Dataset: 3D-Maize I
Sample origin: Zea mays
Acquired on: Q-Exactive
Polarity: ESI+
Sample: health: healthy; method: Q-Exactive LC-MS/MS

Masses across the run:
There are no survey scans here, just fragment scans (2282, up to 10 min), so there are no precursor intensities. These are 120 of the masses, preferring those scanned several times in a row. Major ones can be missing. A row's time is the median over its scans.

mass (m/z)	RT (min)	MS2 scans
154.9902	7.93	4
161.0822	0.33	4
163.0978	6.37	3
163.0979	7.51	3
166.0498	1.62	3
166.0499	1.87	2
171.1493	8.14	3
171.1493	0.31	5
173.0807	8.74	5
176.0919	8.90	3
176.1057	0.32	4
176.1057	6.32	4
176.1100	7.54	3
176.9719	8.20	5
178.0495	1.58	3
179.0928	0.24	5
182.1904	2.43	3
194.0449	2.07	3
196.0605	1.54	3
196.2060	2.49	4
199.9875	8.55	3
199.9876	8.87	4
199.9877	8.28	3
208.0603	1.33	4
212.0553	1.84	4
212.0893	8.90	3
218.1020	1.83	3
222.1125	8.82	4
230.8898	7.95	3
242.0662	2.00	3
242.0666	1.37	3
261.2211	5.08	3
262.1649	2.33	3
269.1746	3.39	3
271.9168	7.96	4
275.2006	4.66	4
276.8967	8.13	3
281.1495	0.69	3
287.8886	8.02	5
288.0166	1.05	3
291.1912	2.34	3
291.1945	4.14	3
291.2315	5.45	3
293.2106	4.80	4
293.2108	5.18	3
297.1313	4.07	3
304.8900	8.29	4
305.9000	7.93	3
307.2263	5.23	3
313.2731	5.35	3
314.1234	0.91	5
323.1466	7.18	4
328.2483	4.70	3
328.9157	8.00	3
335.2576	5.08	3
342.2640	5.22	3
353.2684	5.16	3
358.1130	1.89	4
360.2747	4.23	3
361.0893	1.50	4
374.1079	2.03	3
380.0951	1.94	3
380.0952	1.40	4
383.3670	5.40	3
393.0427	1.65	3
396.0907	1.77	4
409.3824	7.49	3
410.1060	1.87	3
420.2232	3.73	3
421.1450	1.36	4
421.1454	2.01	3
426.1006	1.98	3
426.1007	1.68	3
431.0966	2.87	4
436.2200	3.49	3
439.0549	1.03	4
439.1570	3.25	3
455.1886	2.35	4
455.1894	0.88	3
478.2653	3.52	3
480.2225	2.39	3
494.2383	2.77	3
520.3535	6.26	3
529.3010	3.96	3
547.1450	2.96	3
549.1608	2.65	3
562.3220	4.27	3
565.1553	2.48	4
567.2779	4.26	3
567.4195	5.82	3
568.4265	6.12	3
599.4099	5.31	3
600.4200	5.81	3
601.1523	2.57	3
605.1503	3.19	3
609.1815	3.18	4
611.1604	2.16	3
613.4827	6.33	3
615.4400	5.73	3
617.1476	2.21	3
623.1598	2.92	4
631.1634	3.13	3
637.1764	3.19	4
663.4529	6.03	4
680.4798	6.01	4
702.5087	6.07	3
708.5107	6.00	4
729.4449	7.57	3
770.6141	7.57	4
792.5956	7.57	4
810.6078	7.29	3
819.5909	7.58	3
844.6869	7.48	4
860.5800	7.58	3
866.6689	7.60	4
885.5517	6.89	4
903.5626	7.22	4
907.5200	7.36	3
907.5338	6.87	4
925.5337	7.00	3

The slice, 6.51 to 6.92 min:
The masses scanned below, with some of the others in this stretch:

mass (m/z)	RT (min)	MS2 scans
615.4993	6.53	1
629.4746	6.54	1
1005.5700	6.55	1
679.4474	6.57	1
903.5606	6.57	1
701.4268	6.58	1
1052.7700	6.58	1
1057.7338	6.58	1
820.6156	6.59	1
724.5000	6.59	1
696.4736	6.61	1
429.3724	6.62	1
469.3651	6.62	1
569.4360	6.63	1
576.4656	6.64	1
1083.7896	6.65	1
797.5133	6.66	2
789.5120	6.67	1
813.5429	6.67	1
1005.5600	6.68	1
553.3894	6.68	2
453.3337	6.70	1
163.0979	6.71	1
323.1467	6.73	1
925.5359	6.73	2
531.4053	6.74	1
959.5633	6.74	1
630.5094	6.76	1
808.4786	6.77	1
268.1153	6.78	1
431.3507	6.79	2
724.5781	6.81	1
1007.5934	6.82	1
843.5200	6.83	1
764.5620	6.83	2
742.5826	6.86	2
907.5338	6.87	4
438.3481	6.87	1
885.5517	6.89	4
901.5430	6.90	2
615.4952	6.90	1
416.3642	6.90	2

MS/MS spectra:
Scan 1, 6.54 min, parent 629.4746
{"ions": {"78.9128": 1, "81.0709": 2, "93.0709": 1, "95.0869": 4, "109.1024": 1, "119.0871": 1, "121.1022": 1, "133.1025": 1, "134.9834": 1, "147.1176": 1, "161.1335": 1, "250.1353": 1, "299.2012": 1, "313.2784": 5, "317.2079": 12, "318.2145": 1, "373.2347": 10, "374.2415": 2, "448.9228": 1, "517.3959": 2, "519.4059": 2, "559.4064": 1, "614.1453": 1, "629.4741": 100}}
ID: Best ion formula, uncertain: C37H66NaO6+.
Assigned peaks:
  629.4741: precursor
  519.4059: C32H55O5+ (loss of C5H11NaO)
  373.2347: C21H34NaO4+
  317.2079: C18H30NaO3+
  299.2012: C20H27O2+
  161.1335: C12H17+
  147.1176: C11H15+
  133.1025: C10H13+
  109.1024: C8H13+
  93.0709: C7H9+
  81.0709: C6H9+

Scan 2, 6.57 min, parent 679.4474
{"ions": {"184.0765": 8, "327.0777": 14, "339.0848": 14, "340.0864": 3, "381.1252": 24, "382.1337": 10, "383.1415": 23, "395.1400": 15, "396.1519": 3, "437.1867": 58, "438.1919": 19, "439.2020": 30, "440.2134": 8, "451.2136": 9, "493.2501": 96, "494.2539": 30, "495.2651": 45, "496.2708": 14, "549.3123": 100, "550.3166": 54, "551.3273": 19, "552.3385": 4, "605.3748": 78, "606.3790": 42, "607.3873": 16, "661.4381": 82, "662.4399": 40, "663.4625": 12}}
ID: Best ion formula, uncertain: C42H64O5P+. A better scan would help confirm this. Confidence 0.69.
Assigned peaks:
  661.4381: C42H62O4P+ (loss of H2O)
  605.3748: C38H54O4P+ (loss of C4H10O)
  551.3273: C34H48O4P+ (loss of C8H16O)
  549.3123: C34H46O4P+ (loss of C8H18O)
  495.2651: C30H40O4P+ (loss of C12H24O)
  493.2501: C30H38O4P+ (loss of C12H26O)
  437.1867: C26H30O4P+
  395.1400: C23H24O4P+
  383.1415: C22H24O4P+
  381.1252: C22H22O4P+
  327.0777: C18H16O4P+

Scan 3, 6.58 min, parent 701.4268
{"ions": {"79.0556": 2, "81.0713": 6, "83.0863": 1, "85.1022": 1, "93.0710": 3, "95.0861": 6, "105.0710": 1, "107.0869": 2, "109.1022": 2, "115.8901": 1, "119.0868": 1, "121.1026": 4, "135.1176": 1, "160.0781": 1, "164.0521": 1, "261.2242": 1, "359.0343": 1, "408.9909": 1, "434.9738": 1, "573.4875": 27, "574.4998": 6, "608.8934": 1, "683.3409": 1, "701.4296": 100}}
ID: Small ions: 109.1022 C8H13+, 95.0861 C7H11+.

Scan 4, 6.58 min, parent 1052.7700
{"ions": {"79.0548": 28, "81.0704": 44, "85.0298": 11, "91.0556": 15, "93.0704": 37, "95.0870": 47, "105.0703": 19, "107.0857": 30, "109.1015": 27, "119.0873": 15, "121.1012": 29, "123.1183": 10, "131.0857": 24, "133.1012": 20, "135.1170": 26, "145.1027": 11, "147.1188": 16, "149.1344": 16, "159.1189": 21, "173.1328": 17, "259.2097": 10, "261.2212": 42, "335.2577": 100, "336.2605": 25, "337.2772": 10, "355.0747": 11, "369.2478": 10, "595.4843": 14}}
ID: Small ions: 173.1328 C13H17+, 135.1170 C10H15+, 133.1012 C10H13+, 131.0857 C10H11+, 109.1015 C8H13+, 107.0857 C8H11+, 105.0703 C8H9+, 93.0704 C7H9+, 81.0704 C6H9+, 79.0548 C6H7+.

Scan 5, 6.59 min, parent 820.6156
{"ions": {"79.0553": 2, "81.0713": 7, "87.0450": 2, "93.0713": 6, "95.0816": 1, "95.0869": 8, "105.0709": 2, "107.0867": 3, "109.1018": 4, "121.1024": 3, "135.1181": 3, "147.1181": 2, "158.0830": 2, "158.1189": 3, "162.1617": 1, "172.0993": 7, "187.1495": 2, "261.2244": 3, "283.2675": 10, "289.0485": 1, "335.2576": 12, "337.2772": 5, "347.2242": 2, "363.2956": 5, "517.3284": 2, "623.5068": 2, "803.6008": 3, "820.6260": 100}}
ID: Small ions: 109.1018 C8H13+, 87.0450 C4H7O2+.

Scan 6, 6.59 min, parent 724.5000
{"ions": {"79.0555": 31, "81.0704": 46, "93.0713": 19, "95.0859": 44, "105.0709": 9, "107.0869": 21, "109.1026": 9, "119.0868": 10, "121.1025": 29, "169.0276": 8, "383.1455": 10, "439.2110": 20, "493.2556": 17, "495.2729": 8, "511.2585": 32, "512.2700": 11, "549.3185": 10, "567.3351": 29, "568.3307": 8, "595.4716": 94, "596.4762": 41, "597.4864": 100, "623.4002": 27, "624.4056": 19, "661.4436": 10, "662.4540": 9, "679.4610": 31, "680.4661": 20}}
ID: Small ions: 95.0859 C7H11+, 81.0704 C6H9+.

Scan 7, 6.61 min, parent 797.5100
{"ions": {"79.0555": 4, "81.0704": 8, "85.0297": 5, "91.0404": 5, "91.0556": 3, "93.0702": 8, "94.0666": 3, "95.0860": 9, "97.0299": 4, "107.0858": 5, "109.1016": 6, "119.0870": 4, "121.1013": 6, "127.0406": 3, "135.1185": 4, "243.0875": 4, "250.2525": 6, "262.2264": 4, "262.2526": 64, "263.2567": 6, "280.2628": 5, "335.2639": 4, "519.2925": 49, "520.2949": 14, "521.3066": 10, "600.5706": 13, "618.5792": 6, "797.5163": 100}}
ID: Small ions: 109.1016 C8H13+, 107.0858 C8H11+, 95.0860 C7H11+, 93.0702 C7H9+, 81.0704 C6H9+.

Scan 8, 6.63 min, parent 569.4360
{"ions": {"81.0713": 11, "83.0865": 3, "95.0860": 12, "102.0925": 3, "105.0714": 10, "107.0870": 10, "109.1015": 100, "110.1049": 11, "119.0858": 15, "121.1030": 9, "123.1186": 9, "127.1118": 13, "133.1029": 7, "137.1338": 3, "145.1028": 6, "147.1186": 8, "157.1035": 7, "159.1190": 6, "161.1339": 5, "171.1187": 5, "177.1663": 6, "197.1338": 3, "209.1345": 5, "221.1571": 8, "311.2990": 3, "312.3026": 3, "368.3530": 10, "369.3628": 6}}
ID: Small ions: 119.0858 C9H11+, 109.1015 C8H13+, 95.0860 C7H11+.

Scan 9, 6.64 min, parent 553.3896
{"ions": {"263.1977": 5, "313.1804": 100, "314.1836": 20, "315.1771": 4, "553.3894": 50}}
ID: Ion C30H58NaO5S+, likely [M+Na]+ of C30H58O5S; structure open. Confidence 0.71.
Assigned peaks:
  553.3894: precursor
  313.1804: C15H30NaO3S+
  263.1977: C15H28NaO2+
Chance of each structure for C30H58O5S [M+Na]+:
  Didodecyl 3,3'-sulphinylbispropionate, CCCCCCCCCCCCOC(=O)CC[S+]([O-])CCC(=O)OCCCCCCCCCCCC, p=37%
  not listed, p=63%

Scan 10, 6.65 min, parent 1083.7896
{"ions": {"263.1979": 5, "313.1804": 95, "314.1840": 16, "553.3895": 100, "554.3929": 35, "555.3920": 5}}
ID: Comes out with scan 9, and together they fit one molecule, C30H58O5S, as [M+Na]+ there and [2M+Na]+ here. The ion is then C60H116NaO10S2+.

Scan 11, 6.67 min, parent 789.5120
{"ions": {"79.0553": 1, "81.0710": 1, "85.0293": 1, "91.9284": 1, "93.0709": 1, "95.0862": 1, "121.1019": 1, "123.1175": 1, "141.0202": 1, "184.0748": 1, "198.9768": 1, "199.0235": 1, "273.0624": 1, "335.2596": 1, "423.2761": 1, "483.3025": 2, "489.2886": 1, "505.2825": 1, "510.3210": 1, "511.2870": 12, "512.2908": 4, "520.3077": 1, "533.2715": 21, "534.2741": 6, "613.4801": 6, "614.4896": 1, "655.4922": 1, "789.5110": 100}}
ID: Neutral losses: C6H8O6 to 613.4801. Small ions: 95.0862 C7H11+.

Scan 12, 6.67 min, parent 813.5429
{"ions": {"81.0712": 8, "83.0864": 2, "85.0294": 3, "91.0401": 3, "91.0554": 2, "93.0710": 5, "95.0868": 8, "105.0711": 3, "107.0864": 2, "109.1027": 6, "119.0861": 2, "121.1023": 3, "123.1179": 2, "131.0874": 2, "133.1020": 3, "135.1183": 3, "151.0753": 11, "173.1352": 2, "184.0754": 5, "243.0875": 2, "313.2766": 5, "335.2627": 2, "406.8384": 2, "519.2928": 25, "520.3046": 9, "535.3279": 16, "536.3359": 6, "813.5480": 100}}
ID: Small ions: 133.1020 C10H13+, 119.0861 C9H11+, 107.0864 C8H11+, 85.0294 C4H5O2+, 83.0864 C6H11+.

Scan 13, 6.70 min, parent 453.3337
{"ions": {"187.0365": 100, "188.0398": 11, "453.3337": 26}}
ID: Best ion formula, uncertain: C28H46NaO3+. Confidence 0.58.
Assigned peaks:
  453.3337: precursor
  187.0365: C9H8NaO3+
Chance of each structure for C28H46O3 [M+Na]+:
  Cc1c(O)cc2c(c1C=O)OC(C)(CCCC(C)CCCC(C)CCCC(C)C)CC2, p=11%
  Cc1cc(O)c(C=O)c2c1OC(C)(CCCC(C)CCCC(C)CCCC(C)C)CC2, p=10%
  CC(=O)c1c(O)ccc2c1OC(C)(CCCC(C)CCCC(C)CCCC(C)C)CC2, p=6%
  CC(=O)c1cc2c(cc1O)OC(C)(CCCC(C)CCCC(C)CCCC(C)C)CC2, p=4%
  not listed, p=69%

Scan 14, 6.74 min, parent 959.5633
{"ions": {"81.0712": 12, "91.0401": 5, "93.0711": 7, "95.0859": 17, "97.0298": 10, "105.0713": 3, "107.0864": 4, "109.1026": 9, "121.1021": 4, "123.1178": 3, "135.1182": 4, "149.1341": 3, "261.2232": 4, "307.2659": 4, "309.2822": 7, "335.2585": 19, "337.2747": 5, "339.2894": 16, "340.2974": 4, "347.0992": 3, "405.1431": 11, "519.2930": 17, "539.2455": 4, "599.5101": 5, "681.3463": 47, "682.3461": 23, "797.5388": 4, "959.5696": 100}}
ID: Small ions: 123.1178 C9H15+, 107.0864 C8H11+, 95.0859 C7H11+.

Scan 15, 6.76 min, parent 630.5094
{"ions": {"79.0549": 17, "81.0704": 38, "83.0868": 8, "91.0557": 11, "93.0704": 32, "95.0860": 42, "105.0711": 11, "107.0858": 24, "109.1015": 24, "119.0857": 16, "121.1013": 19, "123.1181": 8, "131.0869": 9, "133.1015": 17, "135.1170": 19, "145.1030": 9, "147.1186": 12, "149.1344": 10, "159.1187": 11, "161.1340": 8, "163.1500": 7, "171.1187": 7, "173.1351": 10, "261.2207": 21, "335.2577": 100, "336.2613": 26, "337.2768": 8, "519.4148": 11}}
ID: Best ion formula, uncertain: C39H68NO5+.
Assigned peaks:
  335.2577: C21H35O3+
  261.2207: C18H29O+
  135.1170: C10H15+
  133.1015: C10H13+
  119.0857: C9H11+
  109.1015: C8H13+
  107.0858: C8H11+
  105.0711: C8H9+
  95.0860: C7H11+
  93.0704: C7H9+
  81.0704: C6H9+
  79.0549: C6H7+

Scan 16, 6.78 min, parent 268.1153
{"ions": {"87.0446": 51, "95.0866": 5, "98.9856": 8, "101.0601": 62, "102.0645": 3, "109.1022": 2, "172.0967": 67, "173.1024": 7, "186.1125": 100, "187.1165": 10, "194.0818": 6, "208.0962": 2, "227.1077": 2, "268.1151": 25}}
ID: Ion C11H19NNaO5+, likely [M+Na]+ of C11H19NO5; structure open. Confidence 0.84. Likely class: Carboxylic acids and derivatives. This ion alone may not settle the call.
Assigned peaks:
  268.1151: precursor
  194.0818: C10H12NO3+
  186.1125: C9H16NO3+ (loss of C2H3NaO2)
  172.0967: C8H14NO3+ (loss of C3H5NaO2)
  101.0601: C5H9O2+ (loss of C6H10NNaO3)
  95.0866: C7H11+ (loss of C4H8NNaO5)
  87.0446: C4H7O2+ (loss of C7H12NNaO3)

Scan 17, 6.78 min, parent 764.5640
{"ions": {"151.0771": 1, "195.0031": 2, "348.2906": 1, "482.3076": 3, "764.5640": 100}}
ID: Probably HexCer 36:2;O3, C42H79NO9, as [M+Na]+. A better scan would help confirm this. Confidence 0.76.
Assigned peaks:
  764.5640: precursor
  482.3076: C24H45NNaO7+
  348.2906: C22H38NO2+

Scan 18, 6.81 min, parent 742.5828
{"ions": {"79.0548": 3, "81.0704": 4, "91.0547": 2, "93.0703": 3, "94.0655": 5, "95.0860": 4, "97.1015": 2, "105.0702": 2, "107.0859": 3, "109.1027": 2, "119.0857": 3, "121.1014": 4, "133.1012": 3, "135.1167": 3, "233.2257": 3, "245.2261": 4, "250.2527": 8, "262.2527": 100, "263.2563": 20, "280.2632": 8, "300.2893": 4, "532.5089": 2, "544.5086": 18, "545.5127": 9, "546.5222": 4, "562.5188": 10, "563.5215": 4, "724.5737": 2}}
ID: Elutes with scan 17, and the two masses fit one molecule, C42H79NO9, as [M+Na]+ there and [M+H]+ here. [M+H]+ of HexCer 36:2;O3, C42H79NO9. Confidence 0.97.
Assigned peaks:
  562.5188: C36H68NO3+ (loss of C6H12O6)
  545.5127: C33H69O5+ (loss of C9H11NO4)
  544.5086: C36H66NO2+ (loss of C6H14O7)
  300.2893: C18H38NO2+
  280.2632: C18H34NO+
  262.2527: C18H32N+
  250.2527: C17H32N+
  245.2261: C18H29+
  95.0860: C7H11+
  94.0655: C6H8N+

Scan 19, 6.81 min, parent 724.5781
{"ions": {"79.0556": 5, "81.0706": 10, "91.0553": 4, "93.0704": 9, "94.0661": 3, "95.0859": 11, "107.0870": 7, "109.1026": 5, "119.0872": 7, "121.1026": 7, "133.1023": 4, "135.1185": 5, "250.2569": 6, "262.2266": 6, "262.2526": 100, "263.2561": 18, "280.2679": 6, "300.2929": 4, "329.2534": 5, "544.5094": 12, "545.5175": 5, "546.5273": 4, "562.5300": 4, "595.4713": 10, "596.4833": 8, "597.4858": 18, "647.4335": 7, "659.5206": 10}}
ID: Small ions: 95.0859 C7H11+, 93.0704 C7H9+, 81.0706 C6H9+.

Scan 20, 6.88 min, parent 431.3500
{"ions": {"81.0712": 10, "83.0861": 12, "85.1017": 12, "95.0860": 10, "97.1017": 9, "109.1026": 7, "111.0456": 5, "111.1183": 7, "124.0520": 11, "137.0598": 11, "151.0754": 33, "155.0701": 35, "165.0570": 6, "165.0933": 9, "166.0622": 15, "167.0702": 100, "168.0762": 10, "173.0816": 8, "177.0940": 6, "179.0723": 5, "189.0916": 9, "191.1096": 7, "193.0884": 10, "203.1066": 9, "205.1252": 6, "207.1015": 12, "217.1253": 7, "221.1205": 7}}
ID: Ion C28H47O3+, likely [M+H]+ of C28H46O3; structure open. Confidence 0.72.
Assigned peaks:
  207.1015: C12H15O3+
  203.1066: C13H15O2+
  189.0916: C12H13O2+
  167.0702: C9H11O3+
  166.0622: C9H10O3+•
  155.0701: C8H11O3+
  151.0754: C9H11O2+
  137.0598: C8H9O2+
  124.0520: C7H8O2+•
  97.1017: C7H13+
  95.0860: C7H11+
  85.1017: C6H13+
  83.0861: C6H11+
Chance of each structure for C28H46O3 [M+H]+:
  CC(=CCC1=C(O)C(C)=C(C)C(=O)C1=O)CCCC(C)CCCC(C)CCCC(C)C, p=25%
  CC1=C(C)C2=C(CCC(C)(CCCC(C)CCCC(C)CCCC(C)C)O2)C(=O)C1=O, p=19%
  2-hexadecyl-2,7,8-trimethyl-3,4-dihydrochromene-5,6-dione, CCCCCCCCCCCCCCCCC1(C)CCC2=C(O1)C(C)=C(C)C(=O)C2=O, p=3%
  not listed, p=53%

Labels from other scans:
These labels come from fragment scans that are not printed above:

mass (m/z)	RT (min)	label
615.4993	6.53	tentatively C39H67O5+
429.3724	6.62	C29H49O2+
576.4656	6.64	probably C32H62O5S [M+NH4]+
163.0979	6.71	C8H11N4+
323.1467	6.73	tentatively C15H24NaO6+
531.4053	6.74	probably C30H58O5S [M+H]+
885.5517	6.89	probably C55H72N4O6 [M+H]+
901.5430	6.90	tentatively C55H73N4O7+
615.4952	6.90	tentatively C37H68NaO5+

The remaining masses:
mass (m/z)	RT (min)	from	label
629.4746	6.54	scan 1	tentatively C37H66NaO6+
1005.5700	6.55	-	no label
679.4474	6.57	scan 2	tentatively C42H64O5P+
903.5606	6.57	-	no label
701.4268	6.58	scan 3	no label
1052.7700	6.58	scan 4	no label
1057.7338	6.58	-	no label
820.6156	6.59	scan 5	no label
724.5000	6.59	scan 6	no label
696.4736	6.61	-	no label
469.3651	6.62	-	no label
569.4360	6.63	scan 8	no label
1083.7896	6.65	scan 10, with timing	probably [2M+Na]+ of the molecule that gives 553.3894 (C30H58O5S)
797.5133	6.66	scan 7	no label
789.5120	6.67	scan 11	no label
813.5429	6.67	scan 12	no label
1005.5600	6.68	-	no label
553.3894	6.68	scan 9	probably C30H58O5S [M+Na]+
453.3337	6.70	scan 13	tentatively C28H46NaO3+
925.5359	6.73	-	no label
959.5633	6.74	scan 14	no label
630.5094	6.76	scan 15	tentatively C39H68NO5+
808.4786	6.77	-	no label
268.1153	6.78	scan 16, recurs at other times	probably C11H19NO5 [M+Na]+ (perhaps background, or a peak's tail)
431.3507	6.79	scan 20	probably C28H46O3 [M+H]+
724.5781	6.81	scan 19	no label
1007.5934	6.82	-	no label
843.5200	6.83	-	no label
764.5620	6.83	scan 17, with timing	probably [M+Na]+ of the molecule that gives 742.5826 (HexCer 36:2;O3)
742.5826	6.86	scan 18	HexCer 36:2;O3, C42H79NO9 [M+H]+
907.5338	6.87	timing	probably [M+Na]+ of the molecule that gives 885.5517 (C55H72N4O6)
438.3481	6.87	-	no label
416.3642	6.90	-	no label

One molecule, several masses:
- At 6.68 min, 2 masses probably come from one molecule, C30H58O5S: 553.3894 [M+Na]+ and 1083.7896 [2M+Na]+.
- At 6.86 min, 2 masses probably come from one molecule, HexCer 36:2;O3 (C42H79NO9): 742.5826 [M+H]+ and 764.5620 [M+Na]+.
- At 6.89 min, 2 masses probably come from one molecule, C55H72N4O6: 885.5517 [M+H]+ and 907.5338 [M+Na]+.